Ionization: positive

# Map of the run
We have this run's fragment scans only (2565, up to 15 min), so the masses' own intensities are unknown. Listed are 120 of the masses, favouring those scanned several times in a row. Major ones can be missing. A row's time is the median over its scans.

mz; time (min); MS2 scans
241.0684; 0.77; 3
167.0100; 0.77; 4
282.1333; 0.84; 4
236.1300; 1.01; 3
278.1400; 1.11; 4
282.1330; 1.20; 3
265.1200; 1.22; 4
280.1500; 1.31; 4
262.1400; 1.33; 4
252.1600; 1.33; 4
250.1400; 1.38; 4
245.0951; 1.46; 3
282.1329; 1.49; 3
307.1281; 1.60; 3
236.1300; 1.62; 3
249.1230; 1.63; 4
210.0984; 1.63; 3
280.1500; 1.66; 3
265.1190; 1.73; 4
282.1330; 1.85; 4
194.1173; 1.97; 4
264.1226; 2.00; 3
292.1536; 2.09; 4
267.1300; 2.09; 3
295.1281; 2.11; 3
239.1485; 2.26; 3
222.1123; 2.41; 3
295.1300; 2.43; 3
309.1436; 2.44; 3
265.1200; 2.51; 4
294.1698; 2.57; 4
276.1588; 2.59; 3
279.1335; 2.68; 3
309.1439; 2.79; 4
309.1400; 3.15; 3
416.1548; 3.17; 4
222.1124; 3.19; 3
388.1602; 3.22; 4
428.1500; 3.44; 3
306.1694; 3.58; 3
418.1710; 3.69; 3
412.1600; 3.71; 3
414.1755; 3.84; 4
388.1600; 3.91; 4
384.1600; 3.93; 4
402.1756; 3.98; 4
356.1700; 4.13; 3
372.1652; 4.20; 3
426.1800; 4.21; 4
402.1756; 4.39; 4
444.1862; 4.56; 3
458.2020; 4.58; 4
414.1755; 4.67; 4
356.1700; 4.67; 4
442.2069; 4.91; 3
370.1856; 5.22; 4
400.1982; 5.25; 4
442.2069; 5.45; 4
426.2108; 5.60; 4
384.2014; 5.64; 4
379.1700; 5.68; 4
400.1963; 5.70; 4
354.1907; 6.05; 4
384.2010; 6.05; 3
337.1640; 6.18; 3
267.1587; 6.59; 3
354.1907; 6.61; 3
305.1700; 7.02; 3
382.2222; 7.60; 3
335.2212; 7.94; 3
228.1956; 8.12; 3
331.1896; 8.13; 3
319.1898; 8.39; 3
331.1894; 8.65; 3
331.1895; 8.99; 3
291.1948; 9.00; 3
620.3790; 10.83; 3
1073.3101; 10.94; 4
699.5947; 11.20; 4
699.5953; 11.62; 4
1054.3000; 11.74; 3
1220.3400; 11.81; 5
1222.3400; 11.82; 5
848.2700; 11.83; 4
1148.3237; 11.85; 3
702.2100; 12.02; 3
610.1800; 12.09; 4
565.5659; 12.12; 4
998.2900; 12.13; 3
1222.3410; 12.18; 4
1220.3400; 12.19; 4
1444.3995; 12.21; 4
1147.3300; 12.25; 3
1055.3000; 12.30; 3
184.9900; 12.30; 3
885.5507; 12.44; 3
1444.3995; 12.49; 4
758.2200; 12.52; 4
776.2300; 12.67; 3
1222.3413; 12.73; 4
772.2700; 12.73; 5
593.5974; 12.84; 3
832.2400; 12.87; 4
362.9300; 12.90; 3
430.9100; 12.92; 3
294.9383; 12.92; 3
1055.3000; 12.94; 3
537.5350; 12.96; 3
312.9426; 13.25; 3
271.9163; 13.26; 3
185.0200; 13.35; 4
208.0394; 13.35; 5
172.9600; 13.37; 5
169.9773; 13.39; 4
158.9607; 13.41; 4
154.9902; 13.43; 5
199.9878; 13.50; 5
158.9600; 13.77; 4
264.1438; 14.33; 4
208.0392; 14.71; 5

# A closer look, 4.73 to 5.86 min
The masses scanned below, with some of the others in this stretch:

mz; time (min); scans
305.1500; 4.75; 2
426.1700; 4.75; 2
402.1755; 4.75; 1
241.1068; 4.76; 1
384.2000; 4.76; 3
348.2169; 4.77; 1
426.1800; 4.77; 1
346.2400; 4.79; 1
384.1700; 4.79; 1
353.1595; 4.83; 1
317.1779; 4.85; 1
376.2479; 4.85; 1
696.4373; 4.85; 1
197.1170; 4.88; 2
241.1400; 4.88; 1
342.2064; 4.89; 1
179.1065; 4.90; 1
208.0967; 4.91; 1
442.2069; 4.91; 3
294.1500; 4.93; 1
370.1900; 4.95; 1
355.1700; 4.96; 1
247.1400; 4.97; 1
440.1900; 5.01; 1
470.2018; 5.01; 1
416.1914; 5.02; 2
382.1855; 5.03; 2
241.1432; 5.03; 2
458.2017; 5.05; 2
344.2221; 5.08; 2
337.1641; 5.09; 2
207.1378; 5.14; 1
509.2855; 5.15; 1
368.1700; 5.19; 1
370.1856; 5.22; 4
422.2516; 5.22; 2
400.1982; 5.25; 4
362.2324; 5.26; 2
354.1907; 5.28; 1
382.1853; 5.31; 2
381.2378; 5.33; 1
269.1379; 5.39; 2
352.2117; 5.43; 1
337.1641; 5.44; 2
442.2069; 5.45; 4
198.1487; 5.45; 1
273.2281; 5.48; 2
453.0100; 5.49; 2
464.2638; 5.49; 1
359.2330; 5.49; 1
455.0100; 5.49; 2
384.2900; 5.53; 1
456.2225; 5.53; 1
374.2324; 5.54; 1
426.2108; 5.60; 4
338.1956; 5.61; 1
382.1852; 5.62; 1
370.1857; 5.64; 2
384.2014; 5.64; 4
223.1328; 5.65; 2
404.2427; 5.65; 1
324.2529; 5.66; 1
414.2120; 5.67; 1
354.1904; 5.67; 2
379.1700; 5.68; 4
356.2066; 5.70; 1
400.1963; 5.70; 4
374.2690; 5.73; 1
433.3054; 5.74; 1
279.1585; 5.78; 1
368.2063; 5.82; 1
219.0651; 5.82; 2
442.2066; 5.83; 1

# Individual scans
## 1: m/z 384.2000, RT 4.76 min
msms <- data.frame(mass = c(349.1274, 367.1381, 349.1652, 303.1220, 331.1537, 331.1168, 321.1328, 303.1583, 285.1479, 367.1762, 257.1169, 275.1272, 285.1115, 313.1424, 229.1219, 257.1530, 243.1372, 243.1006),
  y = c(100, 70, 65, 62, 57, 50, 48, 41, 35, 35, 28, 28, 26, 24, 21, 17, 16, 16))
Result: Ion C19H30NO7+, likely [M+NH4]+ of C19H26O7; structure open. (p = 0.99).
Peak assignments:
- 349.1652: C19H25O6+ (loss of H2O + NH3)
- 331.1537: C19H23O5+ (loss of 2 H2O + NH3)
- 321.1328: C17H21O6+
- 313.1424: C19H21O4+
- 303.1583: C18H23O4+
- 303.1220: C17H19O5+
- 285.1479: C18H21O3+
- 285.1115: C17H17O4+
- 275.1272: C16H19O4+
- 257.1530: C17H21O2+
- 257.1169: C16H17O3+
- 243.1372: C16H19O2+

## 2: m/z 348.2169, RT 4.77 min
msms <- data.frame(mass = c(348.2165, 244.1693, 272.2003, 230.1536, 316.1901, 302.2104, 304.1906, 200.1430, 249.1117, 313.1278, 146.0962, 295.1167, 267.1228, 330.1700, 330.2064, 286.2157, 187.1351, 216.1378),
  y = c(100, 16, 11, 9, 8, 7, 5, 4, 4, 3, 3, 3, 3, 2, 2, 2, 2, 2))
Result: Ion formula C20H30NO4+; adduct and structure open. A better scan would help confirm this. (p = 0.92).
Peak assignments:
- 348.2165: C20H30NO4+ precursor
- 330.2064: C20H28NO3+ (loss of H2O)
- 316.1901: C19H26NO3+ (loss of CH4O)
- 304.1906: C18H26NO3+ (loss of C2H4O)
- 302.2104: C19H28NO2+ (loss of CH2O2)
- 286.2157: C19H28NO+ (loss of CH2O3)
- 272.2003: C18H26NO+ (loss of C2H4O3)
- 249.1117: C14H17O4+ (loss of C6H13N)
- 244.1693: C16H22NO+ (loss of C4H8O3)
- 230.1536: C15H20NO+ (loss of C5H10O3)
- 216.1378: C14H18NO+ (loss of C6H12O3)
- 200.1430: C14H18N+ (loss of C6H12O4)
- 187.1351: C13H17N+•
- 146.0962: C10H12N+

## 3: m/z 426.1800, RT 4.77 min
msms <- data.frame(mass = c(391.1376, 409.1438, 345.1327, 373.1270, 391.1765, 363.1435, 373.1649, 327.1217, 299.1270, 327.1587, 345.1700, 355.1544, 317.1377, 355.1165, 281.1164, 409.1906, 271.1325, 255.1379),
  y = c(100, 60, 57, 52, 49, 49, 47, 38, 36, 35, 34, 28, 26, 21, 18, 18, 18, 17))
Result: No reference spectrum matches. No formula scored well.

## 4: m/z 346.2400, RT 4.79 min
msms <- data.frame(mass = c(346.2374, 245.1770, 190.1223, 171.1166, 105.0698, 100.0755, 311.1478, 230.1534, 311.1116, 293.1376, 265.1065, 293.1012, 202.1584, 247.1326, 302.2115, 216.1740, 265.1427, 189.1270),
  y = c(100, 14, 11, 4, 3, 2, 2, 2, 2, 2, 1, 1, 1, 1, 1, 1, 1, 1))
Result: Ion formula probably C21H32NO3+. (p = 0.72).
Peak assignments:
- 346.2374: C21H32NO3+ precursor
- 302.2115: C19H28NO2+ (loss of C2H4O)
- 247.1326: C15H19O3+ (loss of C6H13N)
- 245.1770: C16H23NO+•
- 230.1534: C15H20NO+ (loss of C6H12O2)
- 216.1740: C15H22N+ (loss of C6H10O3)
- 202.1584: C14H20N+ (loss of C7H12O3)
- 190.1223: C12H16NO+ (loss of C9H16O2)
- 189.1270: C13H17O+ (loss of C8H15NO2)
- 171.1166: C13H15+ (loss of C8H17NO3)
- 105.0698: C8H9+
- 100.0755: C5H10NO+

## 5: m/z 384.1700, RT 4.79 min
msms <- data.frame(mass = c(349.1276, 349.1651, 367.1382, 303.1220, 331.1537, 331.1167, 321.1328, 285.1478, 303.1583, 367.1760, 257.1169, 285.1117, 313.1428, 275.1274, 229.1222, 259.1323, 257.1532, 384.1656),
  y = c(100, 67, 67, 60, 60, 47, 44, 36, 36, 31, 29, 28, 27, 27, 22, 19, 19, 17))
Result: Likely metal adduct ion. (p = 0.78)

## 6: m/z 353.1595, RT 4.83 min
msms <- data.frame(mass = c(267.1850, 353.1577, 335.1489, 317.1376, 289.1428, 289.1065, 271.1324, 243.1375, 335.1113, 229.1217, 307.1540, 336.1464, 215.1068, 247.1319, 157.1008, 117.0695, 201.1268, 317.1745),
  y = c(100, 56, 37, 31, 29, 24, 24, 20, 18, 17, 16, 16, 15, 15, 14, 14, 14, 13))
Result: Ion C18H25O7+, likely [M+H]+ of C18H24O7; structure open. (p = 0.94).
Peak assignments:
- 353.1577: C18H25O7+ precursor
- 335.1489: C18H23O6+ (loss of H2O)
- 317.1376: C18H21O5+ (loss of 2 H2O)
- 307.1540: C17H23O5+ (loss of CH2O2)
- 289.1428: C17H21O4+ (loss of CH2O2 + H2O)
- 289.1065: C16H17O5+
- 271.1324: C17H19O3+
- 247.1319: C15H19O3+ (loss of C3H6O4)
- 243.1375: C16H19O2+ (loss of C2H6O5)
- 229.1217: C15H17O2+ (loss of C3H8O5)
- 215.1068: C14H15O2+ (loss of C4H10O5)
- 201.1268: C14H17O+ (loss of C4H8O6)
- 157.1008: C12H13+ (loss of C6H12O7)
- 117.0695: C9H9+

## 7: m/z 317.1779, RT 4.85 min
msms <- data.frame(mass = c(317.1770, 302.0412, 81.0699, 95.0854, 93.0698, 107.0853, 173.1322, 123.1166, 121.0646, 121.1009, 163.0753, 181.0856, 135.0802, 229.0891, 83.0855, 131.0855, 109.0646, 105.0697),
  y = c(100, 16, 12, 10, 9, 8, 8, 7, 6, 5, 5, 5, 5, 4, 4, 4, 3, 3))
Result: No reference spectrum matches. No formula scored well. Fragments with one fitting formula: 173.1322 C13H17+, 131.0855 C10H11+, 123.1166 C9H15+, 121.1009 C9H13+, 109.0646 C7H9O+, 107.0853 C8H11+, 105.0697 C8H9+, 95.0854 C7H11+, 93.0698 C7H9+, 83.0855 C6H11+, 81.0699 C6H9+.

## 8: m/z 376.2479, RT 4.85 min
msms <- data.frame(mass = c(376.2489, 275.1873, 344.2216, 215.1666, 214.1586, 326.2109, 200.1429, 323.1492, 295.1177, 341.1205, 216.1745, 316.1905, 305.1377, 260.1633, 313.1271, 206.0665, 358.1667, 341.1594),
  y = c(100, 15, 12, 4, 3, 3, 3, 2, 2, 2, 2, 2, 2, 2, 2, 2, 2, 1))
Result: Ion C22H34NO4+, likely [M+H]+ of C22H33NO4; structure open. (p = 0.76).
Peak assignments:
- 376.2489: C22H34NO4+ precursor
- 344.2216: C21H30NO3+ (loss of CH4O)
- 326.2109: C21H28NO2+
- 316.1905: C19H26NO3+ (loss of C3H8O)
- 275.1873: C17H25NO2+•
- 260.1633: C16H22NO2+ (loss of C6H12O2)
- 216.1745: C15H22N+ (loss of C7H12O4)
- 215.1666: C15H21N+•
- 214.1586: C15H20N+ (loss of C7H14O4)
- 200.1429: C14H18N+ (loss of C8H16O4)

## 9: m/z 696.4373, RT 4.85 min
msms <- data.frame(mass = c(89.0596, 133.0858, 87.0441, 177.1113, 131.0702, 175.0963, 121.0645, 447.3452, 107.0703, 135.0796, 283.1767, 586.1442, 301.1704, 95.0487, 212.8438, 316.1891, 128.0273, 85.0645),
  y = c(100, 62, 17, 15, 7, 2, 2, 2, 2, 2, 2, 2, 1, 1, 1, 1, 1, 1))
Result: [M+NH4]+ of C30H62O16, probably HO-PEG15-OH, OCCOCCOCCOCCOCCOCCOCCOCCOCCOCCOCCOCCOCCOCCOCCO. (p = 0.89).
Peak assignments:
- 177.1113: C8H17O4+ (piece *CCOCCOCCOCCO)
- 133.0858: C6H13O3+ (piece *CCOCCOCCO)
- 131.0702: C6H11O3+
- 89.0596: C4H9O2+ (piece *CCOCCO)
- 87.0441: C4H7O2+
Structure candidates for C30H62O16 [M+NH4]+, most likely first:
- HO-PEG15-OH, OCCOCCOCCOCCOCCOCCOCCOCCOCCOCCOCCOCCOCCOCCOCCO: 0.89
- something else: 0.11

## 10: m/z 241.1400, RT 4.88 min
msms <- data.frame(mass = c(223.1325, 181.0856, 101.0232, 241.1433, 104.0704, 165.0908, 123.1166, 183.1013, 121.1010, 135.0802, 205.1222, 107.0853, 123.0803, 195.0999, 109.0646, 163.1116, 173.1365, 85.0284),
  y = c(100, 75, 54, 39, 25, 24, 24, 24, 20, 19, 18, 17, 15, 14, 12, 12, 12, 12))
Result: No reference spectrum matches. No formula scored well. Fragments with one fitting formula: 165.0908 C10H13O2+, 104.0704 C4H10NO2+.

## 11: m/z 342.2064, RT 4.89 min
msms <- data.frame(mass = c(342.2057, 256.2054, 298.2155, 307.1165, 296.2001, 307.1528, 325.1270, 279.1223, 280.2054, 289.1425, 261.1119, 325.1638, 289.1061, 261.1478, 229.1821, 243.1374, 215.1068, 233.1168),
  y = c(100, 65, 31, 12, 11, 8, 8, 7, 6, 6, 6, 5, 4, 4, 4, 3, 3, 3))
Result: Ion formula probably C21H28NO3+. (p = 0.84).
Peak assignments:
- 342.2057: C21H28NO3+ precursor
- 298.2155: C20H28NO+ (loss of CO2)
- 296.2001: C20H26NO+ (loss of CH2O2)
- 280.2054: C20H26N+ (loss of CH2O3)
- 261.1478: C16H21O3+ (loss of C5H7N)
- 256.2054: C18H26N+ (loss of C3H2O3)
- 243.1374: C16H19O2+ (loss of C5H9NO)
- 233.1168: C14H17O3+ (loss of C7H11N)
- 215.1068: C14H15O2+ (loss of C7H13NO)

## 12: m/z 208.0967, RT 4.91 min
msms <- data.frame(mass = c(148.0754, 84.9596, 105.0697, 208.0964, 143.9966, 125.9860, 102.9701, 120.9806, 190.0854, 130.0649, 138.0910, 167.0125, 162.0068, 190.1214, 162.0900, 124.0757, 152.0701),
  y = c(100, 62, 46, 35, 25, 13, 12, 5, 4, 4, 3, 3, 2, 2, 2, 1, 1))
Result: Ion C11H14NO3+, likely [M+H]+ of C11H13NO3; structure open. (p = 0.74).
Peak assignments:
- 208.0964: C11H14NO3+ precursor
- 190.0854: C11H12NO2+ (loss of H2O)
- 148.0754: C9H10NO+ (loss of C2H4O2)
- 105.0697: C8H9+ (loss of C3H5NO3)

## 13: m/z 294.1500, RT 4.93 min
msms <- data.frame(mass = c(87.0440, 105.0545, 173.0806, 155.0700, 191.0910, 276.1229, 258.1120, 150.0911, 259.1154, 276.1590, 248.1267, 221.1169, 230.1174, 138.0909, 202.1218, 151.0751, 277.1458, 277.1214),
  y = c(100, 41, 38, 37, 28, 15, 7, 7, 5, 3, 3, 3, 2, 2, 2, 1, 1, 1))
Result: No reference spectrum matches. No formula scored well. Fragments with one fitting formula: 150.0911 C9H12NO+, 105.0545 C4H9O3+, 87.0440 C4H7O2+.

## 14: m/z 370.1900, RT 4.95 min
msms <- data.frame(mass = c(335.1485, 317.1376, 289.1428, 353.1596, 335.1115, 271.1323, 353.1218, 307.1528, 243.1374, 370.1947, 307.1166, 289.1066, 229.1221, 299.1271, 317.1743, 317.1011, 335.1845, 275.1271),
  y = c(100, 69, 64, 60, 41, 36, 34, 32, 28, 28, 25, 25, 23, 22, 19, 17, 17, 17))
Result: Probably not a sample metabolite as such: calcium adduct ion, CaC17H32NO5+. (p = 0.68)

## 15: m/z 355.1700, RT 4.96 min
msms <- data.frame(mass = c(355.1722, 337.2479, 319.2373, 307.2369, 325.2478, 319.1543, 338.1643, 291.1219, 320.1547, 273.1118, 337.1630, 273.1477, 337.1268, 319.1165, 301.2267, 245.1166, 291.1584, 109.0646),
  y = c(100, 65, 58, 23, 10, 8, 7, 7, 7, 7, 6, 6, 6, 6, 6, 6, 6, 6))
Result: Ion formula probably C12H24N6NaO5+. Another ion of the same compound would help confirm this.

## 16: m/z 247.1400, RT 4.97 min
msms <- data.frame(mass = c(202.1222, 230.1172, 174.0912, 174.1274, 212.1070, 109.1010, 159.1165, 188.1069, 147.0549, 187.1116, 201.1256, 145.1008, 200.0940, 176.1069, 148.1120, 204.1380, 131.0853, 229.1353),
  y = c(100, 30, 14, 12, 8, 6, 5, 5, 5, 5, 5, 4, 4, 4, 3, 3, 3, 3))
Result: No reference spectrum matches. No formula scored well. Fragments with one fitting formula: 174.1274 C12H16N+, 109.1010 C8H13+.

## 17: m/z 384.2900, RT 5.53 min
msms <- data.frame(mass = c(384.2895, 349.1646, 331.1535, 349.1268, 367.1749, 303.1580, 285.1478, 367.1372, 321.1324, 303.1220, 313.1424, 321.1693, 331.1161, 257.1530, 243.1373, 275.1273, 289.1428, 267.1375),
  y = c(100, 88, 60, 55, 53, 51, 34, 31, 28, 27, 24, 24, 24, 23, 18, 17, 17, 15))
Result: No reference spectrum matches. No formula scored well.

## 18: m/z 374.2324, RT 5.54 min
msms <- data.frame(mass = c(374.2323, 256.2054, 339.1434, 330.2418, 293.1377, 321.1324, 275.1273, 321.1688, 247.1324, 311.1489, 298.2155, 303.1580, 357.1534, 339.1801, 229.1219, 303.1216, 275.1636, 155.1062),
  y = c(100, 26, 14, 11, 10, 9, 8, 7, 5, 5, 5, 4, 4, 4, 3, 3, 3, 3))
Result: Ion formula probably C22H32NO4+. (p = 0.81).
Peak assignments:
- 374.2323: C22H32NO4+ precursor
- 330.2418: C21H32NO2+ (loss of CO2)
- 303.1580: C18H23O4+ (loss of C4H9N)
- 298.2155: C20H28NO+ (loss of C2H4O3)
- 275.1636: C17H23O3+ (loss of C5H9NO)
- 275.1273: C16H19O4+ (loss of C6H13N)
- 256.2054: C18H26N+ (loss of C4H6O4)
- 247.1324: C15H19O3+ (loss of C7H13NO)
- 229.1219: C15H17O2+ (loss of C7H15NO2)
- 155.1062: C9H15O2+

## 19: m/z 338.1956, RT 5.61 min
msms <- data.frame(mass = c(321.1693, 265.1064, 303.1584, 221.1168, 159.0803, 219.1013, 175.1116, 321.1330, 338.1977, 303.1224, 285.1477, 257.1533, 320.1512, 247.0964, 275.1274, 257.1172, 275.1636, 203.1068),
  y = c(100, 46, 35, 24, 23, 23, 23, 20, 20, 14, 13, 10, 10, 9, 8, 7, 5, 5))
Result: Ion formula C18H28NO5+; adduct and structure open. (p = 1.00).
Peak assignments:
- 338.1977: C18H28NO5+ precursor
- 321.1693: C18H25O5+ (loss of NH3)
- 303.1584: C18H23O4+ (loss of H2O + NH3)
- 285.1477: C18H21O3+ (loss of 2 H2O + NH3)
- 275.1636: C17H23O3+ (loss of CH5NO2)
- 275.1274: C16H19O4+
- 265.1064: C14H17O5+ (loss of C4H11N)
- 257.1533: C17H21O2+
- 257.1172: C16H17O3+
- 221.1168: C13H17O3+ (loss of C5H11NO2)
- 219.1013: C13H15O3+ (loss of C5H13NO2)
- 203.1068: C13H15O2+ (loss of C5H13NO3)
- 175.1116: C12H15O+ (loss of C6H13NO4)
- 159.0803: C11H11O+ (loss of C7H17NO4)

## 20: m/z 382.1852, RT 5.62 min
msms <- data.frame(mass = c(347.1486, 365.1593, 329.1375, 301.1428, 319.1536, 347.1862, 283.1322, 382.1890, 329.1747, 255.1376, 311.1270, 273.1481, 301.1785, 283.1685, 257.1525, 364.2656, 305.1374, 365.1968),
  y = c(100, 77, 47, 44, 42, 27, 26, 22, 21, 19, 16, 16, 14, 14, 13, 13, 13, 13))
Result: Ion C19H28NO7+, likely [M+NH4]+ of C19H24O7; structure open. (p = 0.96).
Peak assignments:
- 382.1890: C19H28NO7+ precursor
- 365.1593: C19H25O7+ (loss of NH3)
- 347.1486: C19H23O6+ (loss of H2O + NH3)
- 329.1375: C19H21O5+ (loss of 2 H2O + NH3)
- 319.1536: C18H23O5+ (loss of CH5NO2)
- 311.1270: C19H19O4+
- 305.1374: C17H21O5+ (loss of C2H7NO2)
- 301.1428: C18H21O4+
- 283.1322: C18H19O3+
- 273.1481: C17H21O3+ (loss of C2H7NO4)
- 257.1525: C17H21O2+ (loss of C2H7NO5)
- 255.1376: C17H19O2+

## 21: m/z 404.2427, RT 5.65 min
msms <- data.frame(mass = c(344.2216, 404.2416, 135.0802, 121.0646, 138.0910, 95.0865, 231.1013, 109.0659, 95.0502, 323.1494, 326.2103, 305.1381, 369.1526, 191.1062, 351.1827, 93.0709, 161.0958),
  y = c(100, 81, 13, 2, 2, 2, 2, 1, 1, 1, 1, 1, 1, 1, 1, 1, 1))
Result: Ion C23H34NO5+, likely [M+H]+ of C23H33NO5; structure open. (p = 0.94).
Peak assignments:
- 404.2416: C23H34NO5+ precursor
- 344.2216: C21H30NO3+ (loss of C2H4O2)
- 135.0802: C9H11O+

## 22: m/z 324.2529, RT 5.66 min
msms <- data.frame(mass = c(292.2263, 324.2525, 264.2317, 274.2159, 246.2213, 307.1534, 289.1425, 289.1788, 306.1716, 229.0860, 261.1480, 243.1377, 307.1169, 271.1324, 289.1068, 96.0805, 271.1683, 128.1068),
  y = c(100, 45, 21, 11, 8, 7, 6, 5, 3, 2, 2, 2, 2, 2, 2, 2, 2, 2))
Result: Ion formula C19H34NO3+; adduct and structure open. (p = 0.99).
Peak assignments:
- 324.2525: C19H34NO3+ precursor
- 292.2263: C18H30NO2+ (loss of CH4O)
- 274.2159: C18H28NO+
- 264.2317: C17H30NO+ (loss of C2H4O2)
- 246.2213: C17H28N+ (loss of C2H6O3)

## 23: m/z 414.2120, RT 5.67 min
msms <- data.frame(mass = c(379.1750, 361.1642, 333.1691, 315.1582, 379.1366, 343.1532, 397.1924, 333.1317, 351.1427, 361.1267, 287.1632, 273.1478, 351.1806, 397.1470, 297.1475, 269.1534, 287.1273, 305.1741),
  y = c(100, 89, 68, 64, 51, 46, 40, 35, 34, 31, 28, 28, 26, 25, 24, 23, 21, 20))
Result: Ion C20H32NO8+, likely [M+NH4]+ of C20H28O8; structure open. (p = 0.95).
Peak assignments:
- 379.1750: C20H27O7+ (loss of H2O + NH3)
- 361.1642: C20H25O6+ (loss of 2 H2O + NH3)
- 351.1806: C19H27O6+ (loss of CH5NO2)
- 351.1427: C18H23O7+
- 343.1532: C20H23O5+
- 333.1691: C19H25O5+
- 333.1317: C18H21O6+
- 315.1582: C19H23O4+
- 305.1741: C18H25O4+ (loss of C2H7NO4)
- 297.1475: C19H21O3+
- 287.1632: C18H23O3+
- 287.1273: C17H19O4+
- 273.1478: C17H21O3+
- 269.1534: C18H21O2+

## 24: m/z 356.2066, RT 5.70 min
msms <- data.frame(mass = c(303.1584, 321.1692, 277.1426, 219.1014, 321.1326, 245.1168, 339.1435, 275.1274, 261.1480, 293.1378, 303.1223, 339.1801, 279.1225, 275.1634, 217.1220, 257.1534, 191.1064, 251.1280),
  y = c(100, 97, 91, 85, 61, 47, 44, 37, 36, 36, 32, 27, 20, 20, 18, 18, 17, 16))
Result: Ion C18H30NO6+, likely [M+NH4]+ of C18H26O6; structure open. (p = 0.96).
Peak assignments:
- 339.1801: C18H27O6+ (loss of NH3)
- 321.1692: C18H25O5+ (loss of H2O + NH3)
- 303.1584: C18H23O4+ (loss of 2 H2O + NH3)
- 293.1378: C16H21O5+
- 279.1225: C15H19O5+
- 277.1426: C16H21O4+
- 275.1634: C17H23O3+
- 275.1274: C16H19O4+
- 261.1480: C16H21O3+
- 257.1534: C17H21O2+
- 251.1280: C14H19O4+ (loss of C4H11NO2)
- 245.1168: C15H17O3+
- 191.1064: C12H15O2+ (loss of C6H15NO4)

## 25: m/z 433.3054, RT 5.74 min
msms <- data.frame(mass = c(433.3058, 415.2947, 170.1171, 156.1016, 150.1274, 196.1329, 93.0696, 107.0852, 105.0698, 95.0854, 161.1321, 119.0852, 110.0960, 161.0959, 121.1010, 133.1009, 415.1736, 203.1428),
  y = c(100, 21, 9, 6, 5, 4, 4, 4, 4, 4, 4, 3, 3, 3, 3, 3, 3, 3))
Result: Ion formula C25H41N2O4+; adduct and structure open. (p = 0.99).
Peak assignments:
- 433.3058: C25H41N2O4+ precursor
- 415.2947: C25H39N2O3+ (loss of H2O)
- 203.1428: C14H19O+
- 196.1329: C11H18NO2+
- 170.1171: C9H16NO2+
- 161.1321: C12H17+
- 161.0959: C11H13O+
- 156.1016: C8H14NO2+
- 150.1274: C10H16N+
- 133.1009: C10H13+
- 121.1010: C9H13+
- 119.0852: C9H11+
- 110.0960: C7H12N+
- 107.0852: C8H11+
- 105.0698: C8H9+
- 95.0854: C7H11+
- 93.0696: C7H9+

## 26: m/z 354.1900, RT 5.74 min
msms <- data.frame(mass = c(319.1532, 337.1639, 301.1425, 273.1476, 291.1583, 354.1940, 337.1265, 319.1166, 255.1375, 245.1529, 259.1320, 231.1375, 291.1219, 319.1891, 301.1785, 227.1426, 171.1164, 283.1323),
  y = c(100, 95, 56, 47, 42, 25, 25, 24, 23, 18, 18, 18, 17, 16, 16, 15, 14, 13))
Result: Ion C18H28NO6+, likely [M+NH4]+ of C18H24O6; structure open. (p = 0.99).
Peak assignments:
- 354.1940: C18H28NO6+ precursor
- 337.1639: C18H25O6+ (loss of NH3)
- 319.1532: C18H23O5+ (loss of H2O + NH3)
- 301.1425: C18H21O4+ (loss of 2 H2O + NH3)
- 291.1583: C17H23O4+ (loss of CH5NO2)
- 291.1219: C16H19O5+
- 283.1323: C18H19O3+
- 273.1476: C17H21O3+
- 259.1320: C16H19O3+
- 255.1375: C17H19O2+
- 245.1529: C16H21O2+ (loss of C2H7NO4)
- 231.1375: C15H19O2+ (loss of C3H9NO4)
- 227.1426: C16H19O+
- 171.1164: C13H15+ (loss of C5H13NO6)

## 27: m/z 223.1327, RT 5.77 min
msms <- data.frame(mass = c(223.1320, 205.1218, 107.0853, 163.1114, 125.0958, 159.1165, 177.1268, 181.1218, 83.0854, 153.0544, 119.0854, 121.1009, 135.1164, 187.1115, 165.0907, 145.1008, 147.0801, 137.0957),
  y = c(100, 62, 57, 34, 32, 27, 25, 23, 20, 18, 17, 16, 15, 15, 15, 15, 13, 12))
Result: Ion formula C13H19O3+; adduct and structure open. (p = 1.00).
Peak assignments:
- 223.1320: C13H19O3+ precursor
- 205.1218: C13H17O2+ (loss of H2O)
- 187.1115: C13H15O+ (loss of 2 H2O)
- 181.1218: C11H17O2+ (loss of C2H2O)
- 177.1268: C12H17O+ (loss of CH2O2)
- 165.0907: C10H13O2+ (loss of C3H6O)
- 163.1114: C11H15O+ (loss of C2H4O2)
- 159.1165: C12H15+ (loss of CH2O2 + H2O)
- 153.0544: C8H9O3+ (loss of C5H10)
- 147.0801: C10H11O+ (loss of C3H8O2)
- 145.1008: C11H13+ (loss of C2H6O3)
- 137.0957: C9H13O+ (loss of C4H6O2)
- 135.1164: C10H15+ (loss of C3H4O3)
- 125.0958: C8H13O+ (loss of C5H6O2)
- 121.1009: C9H13+ (loss of C4H6O3)
- 119.0854: C9H11+ (loss of C4H8O3)
- 107.0853: C8H11+ (loss of C5H8O3)
- 83.0854: C6H11+ (loss of C7H8O3)

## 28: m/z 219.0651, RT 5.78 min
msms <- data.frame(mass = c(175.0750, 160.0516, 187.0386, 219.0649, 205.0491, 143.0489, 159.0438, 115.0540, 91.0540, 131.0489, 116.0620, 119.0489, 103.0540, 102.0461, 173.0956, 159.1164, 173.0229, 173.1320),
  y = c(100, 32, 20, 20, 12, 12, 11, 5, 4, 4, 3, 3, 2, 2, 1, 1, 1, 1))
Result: Ion formula C12H11O4+; adduct and structure open. (p = 1.00).
Peak assignments:
- 219.0649: C12H11O4+ precursor
- 205.0491: C11H9O4+ (loss of CH2)
- 187.0386: C11H7O3+ (loss of CH4O)
- 175.0750: C11H11O2+ (loss of CO2)
- 160.0516: C10H8O2+•
- 159.0438: C10H7O2+ (loss of C2H4O2)
- 143.0489: C10H7O+ (loss of C2H4O3)
- 115.0540: C9H7+ (loss of C3H4O4)
- 91.0540: C7H7+ (loss of C5H4O4)

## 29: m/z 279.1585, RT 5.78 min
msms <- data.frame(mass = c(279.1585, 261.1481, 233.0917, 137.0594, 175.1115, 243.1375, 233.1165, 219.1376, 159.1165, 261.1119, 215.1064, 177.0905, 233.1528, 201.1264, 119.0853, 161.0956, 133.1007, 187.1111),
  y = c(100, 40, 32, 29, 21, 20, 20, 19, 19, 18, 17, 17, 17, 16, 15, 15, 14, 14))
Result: Ion formula C16H23O4+; adduct and structure open. (p = 1.00).
Peak assignments:
- 279.1585: C16H23O4+ precursor
- 261.1481: C16H21O3+ (loss of H2O)
- 243.1375: C16H19O2+ (loss of 2 H2O)
- 233.1528: C15H21O2+ (loss of CH2O2)
- 233.1165: C14H17O3+ (loss of C2H6O)
- 219.1376: C14H19O2+ (loss of C2H4O2)
- 215.1064: C14H15O2+
- 201.1264: C14H17O+ (loss of C2H6O3)
- 187.1111: C13H15O+ (loss of C3H8O3)
- 177.0905: C11H13O2+ (loss of C5H10O2)
- 175.1115: C12H15O+ (loss of C4H8O3)
- 161.0956: C11H13O+ (loss of C5H10O3)
- 159.1165: C12H15+ (loss of C4H8O4)
- 137.0594: C8H9O2+ (loss of C8H14O2)
- 133.1007: C10H13+ (loss of C6H10O4)
- 119.0853: C9H11+ (loss of C7H12O4)

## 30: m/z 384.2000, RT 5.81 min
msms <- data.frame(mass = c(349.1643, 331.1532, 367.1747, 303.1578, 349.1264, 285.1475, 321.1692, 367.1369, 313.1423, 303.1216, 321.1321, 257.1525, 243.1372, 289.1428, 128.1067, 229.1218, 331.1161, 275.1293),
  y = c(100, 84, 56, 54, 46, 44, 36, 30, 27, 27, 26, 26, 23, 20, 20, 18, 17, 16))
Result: Ion formula C19H30NO7+; adduct and structure open. (p = 1.00).
Peak assignments:
- 367.1747: C19H27O7+ (loss of NH3)
- 349.1643: C19H25O6+ (loss of H2O + NH3)
- 331.1532: C19H23O5+ (loss of 2 H2O + NH3)
- 321.1692: C18H25O5+ (loss of CH5NO2)
- 321.1321: C17H21O6+
- 313.1423: C19H21O4+
- 303.1578: C18H23O4+
- 303.1216: C17H19O5+
- 289.1428: C17H21O4+
- 285.1475: C18H21O3+
- 257.1525: C17H21O2+
- 243.1372: C16H19O2+

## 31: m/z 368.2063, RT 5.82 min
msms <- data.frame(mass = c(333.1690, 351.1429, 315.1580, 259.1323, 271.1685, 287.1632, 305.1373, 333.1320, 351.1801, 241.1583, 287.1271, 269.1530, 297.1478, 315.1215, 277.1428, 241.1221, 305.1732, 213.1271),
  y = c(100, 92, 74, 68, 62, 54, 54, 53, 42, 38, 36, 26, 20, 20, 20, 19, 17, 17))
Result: Ion C19H30NO6+, likely [M+NH4]+ of C19H26O6; structure open. (p = 0.99).
Peak assignments:
- 351.1801: C19H27O6+ (loss of NH3)
- 333.1690: C19H25O5+ (loss of H2O + NH3)
- 315.1580: C19H23O4+ (loss of 2 H2O + NH3)
- 305.1732: C18H25O4+ (loss of CH5NO2)
- 305.1373: C17H21O5+
- 297.1478: C19H21O3+
- 287.1632: C18H23O3+
- 287.1271: C17H19O4+
- 277.1428: C16H21O4+ (loss of C3H9NO2)
- 271.1685: C18H23O2+
- 269.1530: C18H21O2+
- 259.1323: C16H19O3+
- 241.1583: C17H21O+
- 241.1221: C16H17O2+

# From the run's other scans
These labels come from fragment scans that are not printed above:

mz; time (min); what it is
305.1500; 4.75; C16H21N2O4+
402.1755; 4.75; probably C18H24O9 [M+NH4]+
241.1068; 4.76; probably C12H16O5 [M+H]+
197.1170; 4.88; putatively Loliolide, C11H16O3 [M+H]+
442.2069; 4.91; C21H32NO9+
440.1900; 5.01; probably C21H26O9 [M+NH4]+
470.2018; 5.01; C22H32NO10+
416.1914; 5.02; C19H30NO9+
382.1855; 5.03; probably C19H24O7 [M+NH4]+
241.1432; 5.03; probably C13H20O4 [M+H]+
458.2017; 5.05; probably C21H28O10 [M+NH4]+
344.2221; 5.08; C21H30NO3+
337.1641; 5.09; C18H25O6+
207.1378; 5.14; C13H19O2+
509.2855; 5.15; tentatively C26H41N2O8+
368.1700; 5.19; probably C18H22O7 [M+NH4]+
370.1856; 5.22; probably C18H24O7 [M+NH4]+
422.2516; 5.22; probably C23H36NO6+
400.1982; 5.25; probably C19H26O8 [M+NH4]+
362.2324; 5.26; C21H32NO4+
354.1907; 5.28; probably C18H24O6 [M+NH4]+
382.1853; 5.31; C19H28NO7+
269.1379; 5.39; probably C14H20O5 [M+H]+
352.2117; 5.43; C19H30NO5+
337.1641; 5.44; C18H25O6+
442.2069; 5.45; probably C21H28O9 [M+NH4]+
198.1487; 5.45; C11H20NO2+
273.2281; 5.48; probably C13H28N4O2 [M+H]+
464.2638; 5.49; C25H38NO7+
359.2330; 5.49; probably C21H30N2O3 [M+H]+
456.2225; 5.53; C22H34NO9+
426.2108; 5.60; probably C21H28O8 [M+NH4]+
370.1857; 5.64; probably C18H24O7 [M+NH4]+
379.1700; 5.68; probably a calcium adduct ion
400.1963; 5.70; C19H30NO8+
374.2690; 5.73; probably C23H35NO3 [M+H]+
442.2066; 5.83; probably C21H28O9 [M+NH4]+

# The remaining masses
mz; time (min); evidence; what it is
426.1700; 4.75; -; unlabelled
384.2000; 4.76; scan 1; probably C19H26O7 [M+NH4]+
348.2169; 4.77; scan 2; probably C20H30NO4+
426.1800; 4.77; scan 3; unlabelled
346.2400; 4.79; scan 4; tentatively C21H32NO3+
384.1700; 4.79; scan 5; probably a metal adduct ion
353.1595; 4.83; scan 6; probably C18H24O7 [M+H]+
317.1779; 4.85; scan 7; unlabelled
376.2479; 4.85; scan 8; probably C22H33NO4 [M+H]+
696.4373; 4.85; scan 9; likely HO-PEG15-OH, C30H62O16 [M+NH4]+, usually a lab contaminant
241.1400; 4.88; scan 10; unlabelled
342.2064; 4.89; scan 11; tentatively C21H28NO3+
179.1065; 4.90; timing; probably [M+H-H2O]+ of the molecule that gives 197.1170 (putatively Loliolide)
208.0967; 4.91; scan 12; probably C11H13NO3 [M+H]+
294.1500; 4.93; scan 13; unlabelled
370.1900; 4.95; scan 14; probably a calcium adduct ion
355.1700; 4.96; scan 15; tentatively C12H24N6NaO5+
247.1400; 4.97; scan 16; unlabelled
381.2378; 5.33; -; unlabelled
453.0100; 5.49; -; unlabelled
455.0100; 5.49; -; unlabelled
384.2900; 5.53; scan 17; unlabelled
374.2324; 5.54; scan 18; tentatively C22H32NO4+
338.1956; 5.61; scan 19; C18H28NO5+
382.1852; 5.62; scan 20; probably C19H24O7 [M+NH4]+
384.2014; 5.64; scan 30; C19H30NO7+
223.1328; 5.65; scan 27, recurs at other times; C13H19O3+ (perhaps background, or a peak's tail)
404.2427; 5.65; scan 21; probably C23H33NO5 [M+H]+
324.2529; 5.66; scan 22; C19H34NO3+
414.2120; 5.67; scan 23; probably C20H28O8 [M+NH4]+
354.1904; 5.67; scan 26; probably C18H24O6 [M+NH4]+
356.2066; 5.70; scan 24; probably C18H26O6 [M+NH4]+
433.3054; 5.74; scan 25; C25H41N2O4+
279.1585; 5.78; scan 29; C16H23O4+
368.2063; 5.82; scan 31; probably C19H26O6 [M+NH4]+
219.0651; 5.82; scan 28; C12H11O4+

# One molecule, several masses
- At 4.88 min, 2 masses probably come from one molecule, putatively Loliolide (C11H16O3): 197.1170 [M+H]+ and 179.1065 [M+H-H2O]+.